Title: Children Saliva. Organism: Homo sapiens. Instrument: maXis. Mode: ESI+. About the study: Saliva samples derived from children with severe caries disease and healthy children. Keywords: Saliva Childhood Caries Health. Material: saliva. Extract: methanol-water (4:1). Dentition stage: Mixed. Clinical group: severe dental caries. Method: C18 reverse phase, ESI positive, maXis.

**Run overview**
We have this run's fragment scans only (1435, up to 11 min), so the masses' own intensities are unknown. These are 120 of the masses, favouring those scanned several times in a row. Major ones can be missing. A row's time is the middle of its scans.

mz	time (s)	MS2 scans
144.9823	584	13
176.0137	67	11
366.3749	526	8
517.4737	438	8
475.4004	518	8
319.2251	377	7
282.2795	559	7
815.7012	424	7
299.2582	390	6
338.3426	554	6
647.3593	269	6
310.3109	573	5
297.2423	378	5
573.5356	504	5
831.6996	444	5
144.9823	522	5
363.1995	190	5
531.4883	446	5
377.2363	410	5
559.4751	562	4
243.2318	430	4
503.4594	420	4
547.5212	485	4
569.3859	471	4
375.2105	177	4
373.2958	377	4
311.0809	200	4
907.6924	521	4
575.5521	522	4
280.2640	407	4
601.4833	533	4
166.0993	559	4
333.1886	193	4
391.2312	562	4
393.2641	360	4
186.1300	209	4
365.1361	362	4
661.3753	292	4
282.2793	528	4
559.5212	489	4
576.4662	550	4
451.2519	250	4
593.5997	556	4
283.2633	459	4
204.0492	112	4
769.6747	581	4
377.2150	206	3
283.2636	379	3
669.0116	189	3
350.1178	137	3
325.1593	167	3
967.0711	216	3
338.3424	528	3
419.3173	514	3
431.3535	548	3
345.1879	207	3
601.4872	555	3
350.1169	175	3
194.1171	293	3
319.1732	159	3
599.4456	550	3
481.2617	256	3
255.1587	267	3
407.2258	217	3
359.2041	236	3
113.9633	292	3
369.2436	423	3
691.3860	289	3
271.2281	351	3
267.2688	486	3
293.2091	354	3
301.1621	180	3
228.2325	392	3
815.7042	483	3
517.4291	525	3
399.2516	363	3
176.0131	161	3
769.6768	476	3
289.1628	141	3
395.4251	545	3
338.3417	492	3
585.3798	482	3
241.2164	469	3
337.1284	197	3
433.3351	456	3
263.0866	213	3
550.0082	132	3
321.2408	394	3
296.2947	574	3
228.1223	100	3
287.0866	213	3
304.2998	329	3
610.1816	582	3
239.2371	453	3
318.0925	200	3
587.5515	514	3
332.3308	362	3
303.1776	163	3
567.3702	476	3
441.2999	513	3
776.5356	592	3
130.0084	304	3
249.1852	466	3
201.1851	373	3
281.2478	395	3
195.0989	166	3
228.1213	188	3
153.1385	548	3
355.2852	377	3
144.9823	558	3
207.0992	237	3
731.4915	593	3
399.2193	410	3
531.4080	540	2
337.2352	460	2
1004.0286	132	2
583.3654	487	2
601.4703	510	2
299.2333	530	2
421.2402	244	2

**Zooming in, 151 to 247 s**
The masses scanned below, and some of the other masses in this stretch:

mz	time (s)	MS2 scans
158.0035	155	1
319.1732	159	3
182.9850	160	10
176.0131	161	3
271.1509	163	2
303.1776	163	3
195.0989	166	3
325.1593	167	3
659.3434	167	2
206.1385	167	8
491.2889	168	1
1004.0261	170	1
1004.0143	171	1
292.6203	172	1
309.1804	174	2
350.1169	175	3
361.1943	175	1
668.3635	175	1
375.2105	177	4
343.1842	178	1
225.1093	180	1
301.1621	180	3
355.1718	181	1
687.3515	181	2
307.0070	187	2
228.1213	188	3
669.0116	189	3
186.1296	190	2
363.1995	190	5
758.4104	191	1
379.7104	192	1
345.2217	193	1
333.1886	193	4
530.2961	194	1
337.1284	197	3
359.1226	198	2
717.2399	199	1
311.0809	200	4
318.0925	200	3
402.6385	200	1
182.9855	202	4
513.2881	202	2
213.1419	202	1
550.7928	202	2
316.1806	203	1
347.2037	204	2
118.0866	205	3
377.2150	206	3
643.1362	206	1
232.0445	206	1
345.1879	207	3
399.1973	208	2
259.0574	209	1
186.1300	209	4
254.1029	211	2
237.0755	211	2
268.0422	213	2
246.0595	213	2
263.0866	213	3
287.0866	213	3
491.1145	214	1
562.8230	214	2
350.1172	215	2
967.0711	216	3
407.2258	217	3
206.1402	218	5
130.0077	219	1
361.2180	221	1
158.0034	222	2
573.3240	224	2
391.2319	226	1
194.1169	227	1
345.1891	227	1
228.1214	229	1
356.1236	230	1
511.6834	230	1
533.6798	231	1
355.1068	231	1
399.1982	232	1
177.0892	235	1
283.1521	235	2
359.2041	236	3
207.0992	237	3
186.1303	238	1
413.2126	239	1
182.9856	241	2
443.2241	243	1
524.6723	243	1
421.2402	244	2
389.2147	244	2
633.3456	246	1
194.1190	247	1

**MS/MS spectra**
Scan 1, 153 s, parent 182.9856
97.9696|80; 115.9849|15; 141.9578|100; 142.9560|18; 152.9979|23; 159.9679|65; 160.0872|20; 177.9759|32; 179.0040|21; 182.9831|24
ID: Likely inorganic or metal-containing ion. (p = 0.80)

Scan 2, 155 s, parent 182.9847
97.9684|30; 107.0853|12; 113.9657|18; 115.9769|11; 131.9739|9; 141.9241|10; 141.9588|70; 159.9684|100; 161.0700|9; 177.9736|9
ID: Likely inorganic or metal-containing ion. (p = 0.80)

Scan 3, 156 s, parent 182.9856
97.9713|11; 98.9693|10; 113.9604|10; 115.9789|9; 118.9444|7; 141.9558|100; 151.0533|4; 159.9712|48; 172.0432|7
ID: Likely inorganic or metal-containing ion. (p = 0.80)

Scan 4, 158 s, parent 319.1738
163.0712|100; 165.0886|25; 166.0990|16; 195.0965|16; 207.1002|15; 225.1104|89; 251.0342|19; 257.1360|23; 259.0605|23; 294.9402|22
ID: Tentatively COCN(CO)c1nc(NCO)nc(N(COC)COC)n1 or a related isomer (C11H22N6O5, [M+H]+). (p = 0.51).
Chance of each structure for C11H22N6O5 [M+H]+: COCN(CO)c1nc(NCO)nc(N(COC)COC)n1 (0.29) | COCNc1nc(N(CO)COC)nc(N(CO)COC)n1 (0.24) | not listed (0.47)
Peaks: m/z 163.0712 C5H11N2O4+ | m/z 165.0886 C6H9N6+ | m/z 195.0965 C6H15N2O5+ | m/z 257.1360 C9H17N6O3+ loss of C2H6O2

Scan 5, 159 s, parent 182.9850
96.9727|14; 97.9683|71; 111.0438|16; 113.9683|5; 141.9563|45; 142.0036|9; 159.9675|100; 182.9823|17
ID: Likely inorganic or metal-containing ion. (p = 0.80)

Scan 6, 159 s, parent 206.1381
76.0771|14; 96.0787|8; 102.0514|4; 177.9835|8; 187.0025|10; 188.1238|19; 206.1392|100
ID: The ion is C9H20NO4+.

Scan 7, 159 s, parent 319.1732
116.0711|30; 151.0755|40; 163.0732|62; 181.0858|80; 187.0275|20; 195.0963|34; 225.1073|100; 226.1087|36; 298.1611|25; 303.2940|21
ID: Tentative composition C11H23N6O5+. (p = 0.58).
Chance of each structure for C11H22N6O5 [M+H]+: COCN(CO)c1nc(NCO)nc(N(COC)COC)n1 (0.09) | COCNc1nc(N(CO)COC)nc(N(CO)COC)n1 (0.08) | not listed (0.83)
Peaks: m/z 116.0711 C5H10NO2+ | m/z 163.0732 C6H7N6+

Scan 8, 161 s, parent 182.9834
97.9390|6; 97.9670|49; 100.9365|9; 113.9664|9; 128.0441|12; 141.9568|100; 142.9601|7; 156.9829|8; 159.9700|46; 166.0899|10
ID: Likely inorganic or metal-containing ion. (p = 0.80)

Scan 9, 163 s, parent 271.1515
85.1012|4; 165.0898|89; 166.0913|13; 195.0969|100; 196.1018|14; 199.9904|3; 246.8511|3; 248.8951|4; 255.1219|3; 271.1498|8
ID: Tentative composition C10H19N6O3+. Another ion of the same compound would help confirm this. Some main peaks are unassigned, so the spectrum may be mixed.

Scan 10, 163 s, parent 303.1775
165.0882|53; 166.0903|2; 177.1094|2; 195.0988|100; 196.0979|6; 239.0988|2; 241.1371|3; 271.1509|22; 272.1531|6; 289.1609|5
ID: The ion is C11H23N6O4+. (p = 0.90).
Peaks: m/z 165.0882 C6H9N6+ | m/z 195.0988 C9H13N3O2+• | m/z 271.1509 C10H19N6O3+ loss of CH4O | m/z 289.1609 C10H21N6O4+ loss of CH2

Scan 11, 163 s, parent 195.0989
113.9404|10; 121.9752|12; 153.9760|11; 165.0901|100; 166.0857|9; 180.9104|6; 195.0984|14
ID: Tentative composition C9H16NaO3+. A better scan would help confirm this.

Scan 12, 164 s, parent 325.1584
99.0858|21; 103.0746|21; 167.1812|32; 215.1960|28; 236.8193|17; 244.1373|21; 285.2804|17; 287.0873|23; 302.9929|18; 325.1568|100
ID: Tentative composition C11H22N6NaO4+. Another ion of the same compound would help confirm this. Some main peaks are unassigned, so the spectrum may be mixed.

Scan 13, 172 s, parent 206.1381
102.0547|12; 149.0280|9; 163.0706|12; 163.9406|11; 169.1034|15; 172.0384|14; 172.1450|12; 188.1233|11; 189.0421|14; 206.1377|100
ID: The ion is C9H20NO4+. A better scan would help confirm this.

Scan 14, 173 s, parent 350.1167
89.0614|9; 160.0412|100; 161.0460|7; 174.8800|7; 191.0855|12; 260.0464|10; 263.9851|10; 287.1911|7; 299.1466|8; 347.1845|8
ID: Tentative composition C16H20N3O4S+. A better scan would help confirm this.

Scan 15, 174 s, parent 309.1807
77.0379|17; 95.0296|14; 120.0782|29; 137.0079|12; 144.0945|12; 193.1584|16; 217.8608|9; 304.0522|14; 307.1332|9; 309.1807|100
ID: Tentative composition C16H25N2O4+.

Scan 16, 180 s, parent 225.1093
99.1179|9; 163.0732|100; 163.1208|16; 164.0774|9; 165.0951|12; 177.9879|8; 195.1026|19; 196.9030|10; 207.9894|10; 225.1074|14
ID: The ion is C10H18NaO4+. A better scan would help confirm this. (p = 0.90).
Peaks: m/z 99.1179 C7H15+ | m/z 163.0732 C8H12NaO2+ loss of C2H6O2 | m/z 225.1074 C10H18NaO4+ (precursor)

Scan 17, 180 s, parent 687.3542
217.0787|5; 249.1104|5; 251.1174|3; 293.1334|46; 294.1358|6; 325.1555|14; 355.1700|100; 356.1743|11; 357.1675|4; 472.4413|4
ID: Tentative formulas, best first: C33H57N2O9P2+, score 0.10.

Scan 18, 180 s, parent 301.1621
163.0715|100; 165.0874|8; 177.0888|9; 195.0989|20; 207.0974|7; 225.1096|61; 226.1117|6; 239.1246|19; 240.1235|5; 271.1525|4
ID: Ion C11H21N6O4+, likely [M+H]+ of C11H20N6O4; structure open. (p = 0.92).
Chance of each structure: COCNc1nc(N(CO)COC)nc(N(CO)COC)n1 as [M+H-H2O]+ (0.18) | COCNc1nc(NC(C)=O)nc(N(COC)COC)n1 as [M+H]+ (0.07) | COCN(CO)c1nc(NCO)nc(N(COC)COC)n1 as [M+H-H2O]+ (0.06) | COCNc1nc(N(C)COC)nc(N(C=O)COC)n1 as [M+H]+ (0.04) | not listed (0.65)
Peaks: m/z 195.0989 C7H11N6O+ | m/z 207.0974 C8H11N6O+ | m/z 225.1096 C8H13N6O2+ loss of C3H8O2 | m/z 239.1246 C9H15N6O2+ loss of C2H6O2

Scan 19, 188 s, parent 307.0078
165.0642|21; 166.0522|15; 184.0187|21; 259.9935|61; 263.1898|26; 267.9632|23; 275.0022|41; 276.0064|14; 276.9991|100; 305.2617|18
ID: Tentative formulas, best first: C14H6ClF2N2O2+, score 0.51. If right, neutral C14H5ClF2N2O2, [M+H]+. Assuming C14H6ClF2N2O2+: assigned ions: 276.9991 C13H4ClF2N2O+, 275.0022 C13H5ClFN2O2+.

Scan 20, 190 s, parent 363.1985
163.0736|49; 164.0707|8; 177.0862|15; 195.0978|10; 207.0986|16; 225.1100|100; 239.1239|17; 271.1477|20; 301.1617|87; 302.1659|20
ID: Tentatively COCN(CO)c1nc(N(CO)COC)nc(N(COC)COC)n1 (C13H26N6O6, [M+H]+). (p = 0.50).
Chance of each structure for C13H26N6O6 [M+H]+: COCN(CO)c1nc(N(CO)COC)nc(N(COC)COC)n1 (0.50) | COCN(COC)c1nc(N(CO)CO)nc(N(COC)COC)n1 (0.08) | not listed (0.42)
Peaks: m/z 164.0707 C9H10NO2+ | m/z 177.0862 C6H13N2O4+ | m/z 207.0986 C7H15N2O5+ | m/z 225.1100 C10H15N3O3+• | m/z 239.1239 C8H19N2O6+ | m/z 301.1617 C11H21N6O4+ loss of C2H6O2

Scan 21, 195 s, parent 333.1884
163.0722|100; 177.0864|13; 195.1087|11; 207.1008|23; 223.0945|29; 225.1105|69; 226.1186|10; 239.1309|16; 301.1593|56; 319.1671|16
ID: Tentatively COCN(COC)c1nc(NCO)nc(N(COC)COC)n1 or a related isomer (C12H24N6O5, [M+H]+). (p = 0.51).
Chance of each structure for C12H24N6O5 [M+H]+: COCN(COC)c1nc(NCO)nc(N(COC)COC)n1 (0.21) | COCNc1nc(N(CO)COC)nc(N(COC)COC)n1 (0.13) | COCN(C)c1nc(N(CO)COC)nc(N(CO)COC)n1 (0.05) | not listed (0.61)
Peaks: m/z 177.0864 C6H13N2O4+ | m/z 195.1087 C5H15N4O4+ | m/z 207.1008 C10H13N3O2+• | m/z 223.0945 C10H13N3O3+• | m/z 225.1105 C10H15N3O3+• | m/z 226.1186 C10H16N3O3+

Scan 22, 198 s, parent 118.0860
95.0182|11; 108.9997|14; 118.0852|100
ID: Tentative composition C5H12NO2+. A better scan would help confirm this.

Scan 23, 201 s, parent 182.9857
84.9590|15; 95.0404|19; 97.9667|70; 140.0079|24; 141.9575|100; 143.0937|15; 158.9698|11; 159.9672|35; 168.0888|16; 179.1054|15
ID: Likely iron adduct ion: FeC5H7N2O2+. (p = 0.70)

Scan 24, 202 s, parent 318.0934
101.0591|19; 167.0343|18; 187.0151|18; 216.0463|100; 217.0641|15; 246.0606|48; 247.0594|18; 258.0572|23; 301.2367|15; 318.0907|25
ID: Tentative formulas, best first: C11H16N3O8+, score 0.14.

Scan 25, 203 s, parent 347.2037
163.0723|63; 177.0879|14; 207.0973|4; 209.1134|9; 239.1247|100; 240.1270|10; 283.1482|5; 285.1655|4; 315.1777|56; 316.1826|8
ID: Tentatively COCNc1nc(N(COC)COC)nc(N(COC)COC)n1 (C13H26N6O5, [M+H]+). (p = 0.68). Likely class: Triazines.
Chance of each structure for C13H26N6O5 [M+H]+: COCNc1nc(N(COC)COC)nc(N(COC)COC)n1 (0.68) | not listed (0.32)
Peaks: m/z 207.0973 C7H15N2O5+ | m/z 209.1134 C7H17N2O5+ | m/z 239.1247 C11H17N3O3+• | m/z 315.1777 C12H23N6O4+ loss of CH4O

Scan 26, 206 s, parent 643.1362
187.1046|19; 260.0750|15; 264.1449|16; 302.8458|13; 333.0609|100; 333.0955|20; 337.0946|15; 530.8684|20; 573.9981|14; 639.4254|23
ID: Tentative composition C24H28N8NaO8S2+. A better scan would help confirm this. (p = 0.77)

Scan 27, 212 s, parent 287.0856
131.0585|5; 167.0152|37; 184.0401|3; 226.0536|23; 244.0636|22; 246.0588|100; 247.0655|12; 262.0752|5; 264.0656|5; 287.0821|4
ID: The ion is C12H16FN2O3S+. Another ion of the same compound would help confirm this. (p = 0.91).
Peaks: m/z 167.0152 C8H7O2S+ | m/z 226.0536 C10H12NO3S+ loss of C2H4FN | m/z 246.0588 C10H13FNO3S+ loss of C2H3N | m/z 247.0655 C10H14FNO3S+•

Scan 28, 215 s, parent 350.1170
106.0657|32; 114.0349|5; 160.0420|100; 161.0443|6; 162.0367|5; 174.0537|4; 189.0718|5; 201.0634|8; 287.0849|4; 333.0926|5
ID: [M+H]+ of C16H19N3O4S; probably Ampicillin, CC1(C)SC2C(NC(=O)C(N)c3ccccc3)C(=O)N2C1C(=O)O or a near isomer. (p = 0.85). Likely class: Lactams.
Peaks: m/z 106.0657 C7H8N+ | m/z 160.0420 C6H10NO2S+ | m/z 162.0367 C9H8NS+ | m/z 189.0718 C12H13S+ | m/z 287.0849 C15H15N2O2S+ loss of CH5NO2

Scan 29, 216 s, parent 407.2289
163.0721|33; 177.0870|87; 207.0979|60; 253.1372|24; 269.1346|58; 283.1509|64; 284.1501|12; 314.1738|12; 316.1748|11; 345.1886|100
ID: Tentative composition C15H31N6O7+. (p = 0.63).
Chance of each structure for C15H30N6O7 [M+H]+: COCOCN(COC)c1nc(N(CO)COC)nc(N(COC)COC)n1 (0.26) | not listed (0.74)
Peaks: m/z 269.1346 C9H21N2O7+ | m/z 283.1509 C10H23N2O7+ | m/z 316.1748 C13H24N4O5+• | m/z 345.1886 C13H25N6O5+ loss of C2H6O2

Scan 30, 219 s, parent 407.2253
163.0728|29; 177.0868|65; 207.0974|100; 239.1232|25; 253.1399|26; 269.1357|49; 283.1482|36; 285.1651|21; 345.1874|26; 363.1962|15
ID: Ion C15H31N6O7+, likely [M+H]+ of C15H30N6O7; structure open. (p = 0.71).
Chance of each structure for C15H30N6O7 [M+H]+: COCOCN(COC)c1nc(N(CO)COC)nc(N(COC)COC)n1 (0.49) | not listed (0.51)
Peaks: m/z 163.0728 C6H7N6+ | m/z 177.0868 C6H13N2O4+ | m/z 239.1232 C8H19N2O6+ | m/z 253.1399 C9H21N2O6+ | m/z 269.1357 C9H21N2O7+ | m/z 345.1874 C13H25N6O5+ loss of C2H6O2 | m/z 363.1962 C13H27N6O6+ loss of C2H4O

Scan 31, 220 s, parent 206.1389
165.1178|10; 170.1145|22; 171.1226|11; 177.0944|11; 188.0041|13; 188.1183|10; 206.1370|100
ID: Tentative composition C9H20NO4+.

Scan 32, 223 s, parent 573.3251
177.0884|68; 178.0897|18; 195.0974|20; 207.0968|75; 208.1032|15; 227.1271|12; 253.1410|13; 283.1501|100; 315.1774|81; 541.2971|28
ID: Mass differences fit CH4O to 541.2971.

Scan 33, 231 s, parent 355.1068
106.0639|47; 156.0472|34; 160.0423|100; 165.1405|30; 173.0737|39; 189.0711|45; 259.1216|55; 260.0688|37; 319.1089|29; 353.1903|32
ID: The ion is C14H19N4O5S+. A better scan would help confirm this.

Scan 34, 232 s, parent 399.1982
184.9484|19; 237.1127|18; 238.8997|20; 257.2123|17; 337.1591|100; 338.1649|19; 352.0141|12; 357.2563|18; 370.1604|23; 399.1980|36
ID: Tentative composition C14H28N6NaO6+. Another ion of the same compound would help confirm this.

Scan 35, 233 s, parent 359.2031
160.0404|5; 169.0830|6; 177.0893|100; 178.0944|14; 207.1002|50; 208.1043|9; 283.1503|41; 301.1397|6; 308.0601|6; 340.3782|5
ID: The ion is C14H27N6O5+. (p = 0.97). Likely class: Organonitrogen compounds.
Peaks: m/z 283.1503 C11H19N6O3+ loss of C3H8O2

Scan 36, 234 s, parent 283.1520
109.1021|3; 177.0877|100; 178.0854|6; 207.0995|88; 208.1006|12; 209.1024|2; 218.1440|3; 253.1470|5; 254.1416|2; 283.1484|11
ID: Tentative composition C11H19N6O3+. Possibly formed in the source. (p = 0.86).
Peaks: m/z 177.0877 C7H9N6+ | m/z 207.0995 C8H11N6O+ loss of C3H8O2 | m/z 283.1484 C11H19N6O3+ (precursor)

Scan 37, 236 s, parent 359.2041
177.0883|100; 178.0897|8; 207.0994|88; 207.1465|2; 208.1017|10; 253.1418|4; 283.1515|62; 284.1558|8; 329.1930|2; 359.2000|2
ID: The ion is C14H27N6O5+. (p = 0.97). Likely class: Organonitrogen compounds.
Peaks: m/z 177.0883 C7H9N6+ | m/z 207.0994 C10H13N3O2+• | m/z 283.1515 C11H19N6O3+ loss of C3H8O2 | m/z 359.2000 C14H27N6O5+ (precursor)

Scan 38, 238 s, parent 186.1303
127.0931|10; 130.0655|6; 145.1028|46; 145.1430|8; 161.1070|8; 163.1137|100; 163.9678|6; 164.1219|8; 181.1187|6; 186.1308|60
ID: Unassigned.

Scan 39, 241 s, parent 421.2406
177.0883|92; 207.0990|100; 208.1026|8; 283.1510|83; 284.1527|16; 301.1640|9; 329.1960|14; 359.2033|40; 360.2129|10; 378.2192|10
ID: Likely COCOCN(COC)c1nc(N(COC)COC)nc(N(COC)COC)n1 (C16H32N6O7, [M+H]+). (p = 0.74). Likely class: Organonitrogen compounds.
Chance of each structure for C16H32N6O7 [M+H]+: COCOCN(COC)c1nc(N(COC)COC)nc(N(COC)COC)n1 (0.74) | not listed (0.26)
Peaks: m/z 177.0883 C7H9N6+ | m/z 207.0990 C8H11N6O+ | m/z 283.1510 C10H23N2O7+ | m/z 329.1960 C15H27N3O5+• | m/z 359.2033 C14H27N6O5+ (*CN(COC)c1nc(N(COC)COC)nc(N(COC)COC)n1)

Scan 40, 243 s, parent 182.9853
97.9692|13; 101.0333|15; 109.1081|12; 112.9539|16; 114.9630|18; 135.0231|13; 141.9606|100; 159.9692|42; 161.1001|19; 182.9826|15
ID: Likely inorganic or metal-containing ion. (p = 0.80)

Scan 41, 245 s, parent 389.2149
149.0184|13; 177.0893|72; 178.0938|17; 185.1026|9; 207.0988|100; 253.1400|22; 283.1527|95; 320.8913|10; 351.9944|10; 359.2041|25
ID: Ion C15H29N6O6+, likely [M+H]+ of C15H28N6O6; structure open. (p = 0.72).
Chance of each structure for C15H28N6O6 [M+H]+: COCN(COC)c1nc(N(COC)COC)nc(N2COC(C)OC2)n1 (0.09) | COCN(CC=O)c1nc(N(COC)COC)nc(N(COC)COC)n1 (0.06) | not listed (0.85)
Peaks: m/z 149.0184 C3H5N2O5+ | m/z 185.1026 C7H13N4O2+ | m/z 359.2041 C14H27N6O5+ loss of CH2O

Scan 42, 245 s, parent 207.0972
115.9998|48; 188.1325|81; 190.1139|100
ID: Tentative composition C7H15N2O5+. Possibly formed in the source.

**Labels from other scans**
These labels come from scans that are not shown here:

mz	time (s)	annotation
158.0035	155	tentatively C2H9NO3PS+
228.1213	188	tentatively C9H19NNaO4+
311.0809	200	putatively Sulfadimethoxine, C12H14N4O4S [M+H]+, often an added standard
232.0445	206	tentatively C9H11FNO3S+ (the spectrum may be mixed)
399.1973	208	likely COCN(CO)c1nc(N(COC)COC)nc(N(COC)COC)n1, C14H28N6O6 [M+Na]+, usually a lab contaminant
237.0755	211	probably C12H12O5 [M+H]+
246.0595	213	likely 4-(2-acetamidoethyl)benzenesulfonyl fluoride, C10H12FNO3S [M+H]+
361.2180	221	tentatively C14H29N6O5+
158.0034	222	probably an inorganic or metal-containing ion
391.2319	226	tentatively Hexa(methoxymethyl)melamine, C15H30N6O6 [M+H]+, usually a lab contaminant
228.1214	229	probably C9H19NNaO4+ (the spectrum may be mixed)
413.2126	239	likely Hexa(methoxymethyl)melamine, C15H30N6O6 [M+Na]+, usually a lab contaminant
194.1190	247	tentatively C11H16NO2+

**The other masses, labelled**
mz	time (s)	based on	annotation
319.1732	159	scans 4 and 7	tentatively COCN(CO)c1nc(NCO)nc(N(COC)COC)n1 or an isomer, C11H22N6O5 [M+H]+, usually a lab contaminant
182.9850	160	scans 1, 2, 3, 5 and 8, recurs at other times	probably an inorganic or metal-containing ion (perhaps background, or a peak's tail)
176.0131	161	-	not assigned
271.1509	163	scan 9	tentatively C10H19N6O3+ (the spectrum may be mixed)
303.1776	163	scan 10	C11H23N6O4+
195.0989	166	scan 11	tentatively C9H16NaO3+
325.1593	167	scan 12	tentatively C11H22N6NaO4+ (the spectrum may be mixed)
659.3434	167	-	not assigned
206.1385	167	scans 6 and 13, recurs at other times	probably C9H20NO4+ (perhaps background, or a peak's tail)
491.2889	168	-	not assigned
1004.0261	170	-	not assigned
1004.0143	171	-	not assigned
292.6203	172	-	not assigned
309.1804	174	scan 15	tentatively C16H25N2O4+
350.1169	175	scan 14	tentatively C16H20N3O4S+
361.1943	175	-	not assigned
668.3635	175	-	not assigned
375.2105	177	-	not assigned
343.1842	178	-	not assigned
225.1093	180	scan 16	probably C10H18NaO4+
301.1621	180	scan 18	probably C11H20N6O4 [M+H]+
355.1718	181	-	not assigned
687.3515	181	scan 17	not assigned
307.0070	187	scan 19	not assigned
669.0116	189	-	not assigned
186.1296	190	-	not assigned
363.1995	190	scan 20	tentatively COCN(CO)c1nc(N(CO)COC)nc(N(COC)COC)n1, C13H26N6O6 [M+H]+, usually a lab contaminant
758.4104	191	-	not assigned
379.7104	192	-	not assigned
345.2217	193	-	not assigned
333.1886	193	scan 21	tentatively COCN(COC)c1nc(NCO)nc(N(COC)COC)n1 or an isomer, C12H24N6O5 [M+H]+, usually a lab contaminant
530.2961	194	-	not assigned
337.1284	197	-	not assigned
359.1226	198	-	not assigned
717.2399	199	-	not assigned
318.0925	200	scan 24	not assigned
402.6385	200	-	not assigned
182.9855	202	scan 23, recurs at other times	probably an iron adduct ion (perhaps background, or a peak's tail)
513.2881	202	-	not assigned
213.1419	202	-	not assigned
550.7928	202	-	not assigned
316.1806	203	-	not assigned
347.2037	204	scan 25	tentatively COCNc1nc(N(COC)COC)nc(N(COC)COC)n1, C13H26N6O5 [M+H]+, usually a lab contaminant
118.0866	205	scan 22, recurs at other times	tentatively C5H12NO2+ (perhaps background, or a peak's tail)
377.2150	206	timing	probably [M+H]+ of the molecule that gives 399.1973 (likely COCN(CO)c1nc(N(COC)COC)nc(N(COC)COC)n1), usually a lab contaminant
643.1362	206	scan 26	tentatively C24H28N8NaO8S2+
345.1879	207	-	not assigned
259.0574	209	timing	probably [M+Na]+ of the molecule that gives 237.0755 (C12H12O5)
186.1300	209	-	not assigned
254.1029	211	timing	probably [M+NH4]+ of the molecule that gives 237.0755 (C12H12O5)
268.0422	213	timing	probably [M+Na]+ of the molecule that gives 246.0595 (likely 4-(2-acetamidoethyl)benzenesulfonyl fluoride)
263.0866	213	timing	probably [M+NH4]+ of the molecule that gives 246.0595 (likely 4-(2-acetamidoethyl)benzenesulfonyl fluoride)
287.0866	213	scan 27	probably C12H16FN2O3S+
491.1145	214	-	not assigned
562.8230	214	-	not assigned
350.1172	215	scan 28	likely Ampicillin or an isomer, C16H19N3O4S [M+H]+
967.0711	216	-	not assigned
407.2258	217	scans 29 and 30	probably C15H30N6O7 [M+H]+
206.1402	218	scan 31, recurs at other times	tentatively C9H20NO4+ (perhaps background, or a peak's tail)
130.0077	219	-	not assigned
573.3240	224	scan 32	not assigned
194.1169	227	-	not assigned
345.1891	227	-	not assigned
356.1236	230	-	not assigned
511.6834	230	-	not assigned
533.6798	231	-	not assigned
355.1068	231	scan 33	probably C14H19N4O5S+
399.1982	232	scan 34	tentatively C14H28N6NaO6+
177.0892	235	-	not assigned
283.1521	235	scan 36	tentatively C11H19N6O3+
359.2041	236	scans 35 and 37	C14H27N6O5+
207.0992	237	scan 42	tentatively C7H15N2O5+
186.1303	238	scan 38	not assigned
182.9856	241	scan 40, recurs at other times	probably an inorganic or metal-containing ion (perhaps background, or a peak's tail)
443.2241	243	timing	probably [M+Na]+ of the molecule that gives 421.2402 (likely COCOCN(COC)c1nc(N(COC)COC)nc(N(COC)COC)n1), usually a lab contaminant
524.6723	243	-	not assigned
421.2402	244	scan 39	likely COCOCN(COC)c1nc(N(COC)COC)nc(N(COC)COC)n1, C16H32N6O7 [M+H]+, usually a lab contaminant
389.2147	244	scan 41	probably C15H28N6O6 [M+H]+
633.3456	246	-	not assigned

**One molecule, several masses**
- At 208 s, 2 masses probably come from one molecule, likely COCN(CO)c1nc(N(COC)COC)nc(N(COC)COC)n1 (C14H28N6O6), usually a lab contaminant: 399.1973 [M+Na]+ and 377.2150 [M+H]+.
- At 211 s, 3 masses probably come from one molecule, C12H12O5: 237.0755 [M+H]+, 259.0574 [M+Na]+ and 254.1029 [M+NH4]+.
- At 213 s, 3 masses probably come from one molecule, likely 4-(2-acetamidoethyl)benzenesulfonyl fluoride (C10H12FNO3S): 246.0595 [M+H]+, 268.0422 [M+Na]+ and 263.0866 [M+NH4]+.
- At 244 s, 2 masses probably come from one molecule, likely COCOCN(COC)c1nc(N(COC)COC)nc(N(COC)COC)n1 (C16H32N6O7), usually a lab contaminant: 421.2402 [M+H]+ and 443.2241 [M+Na]+.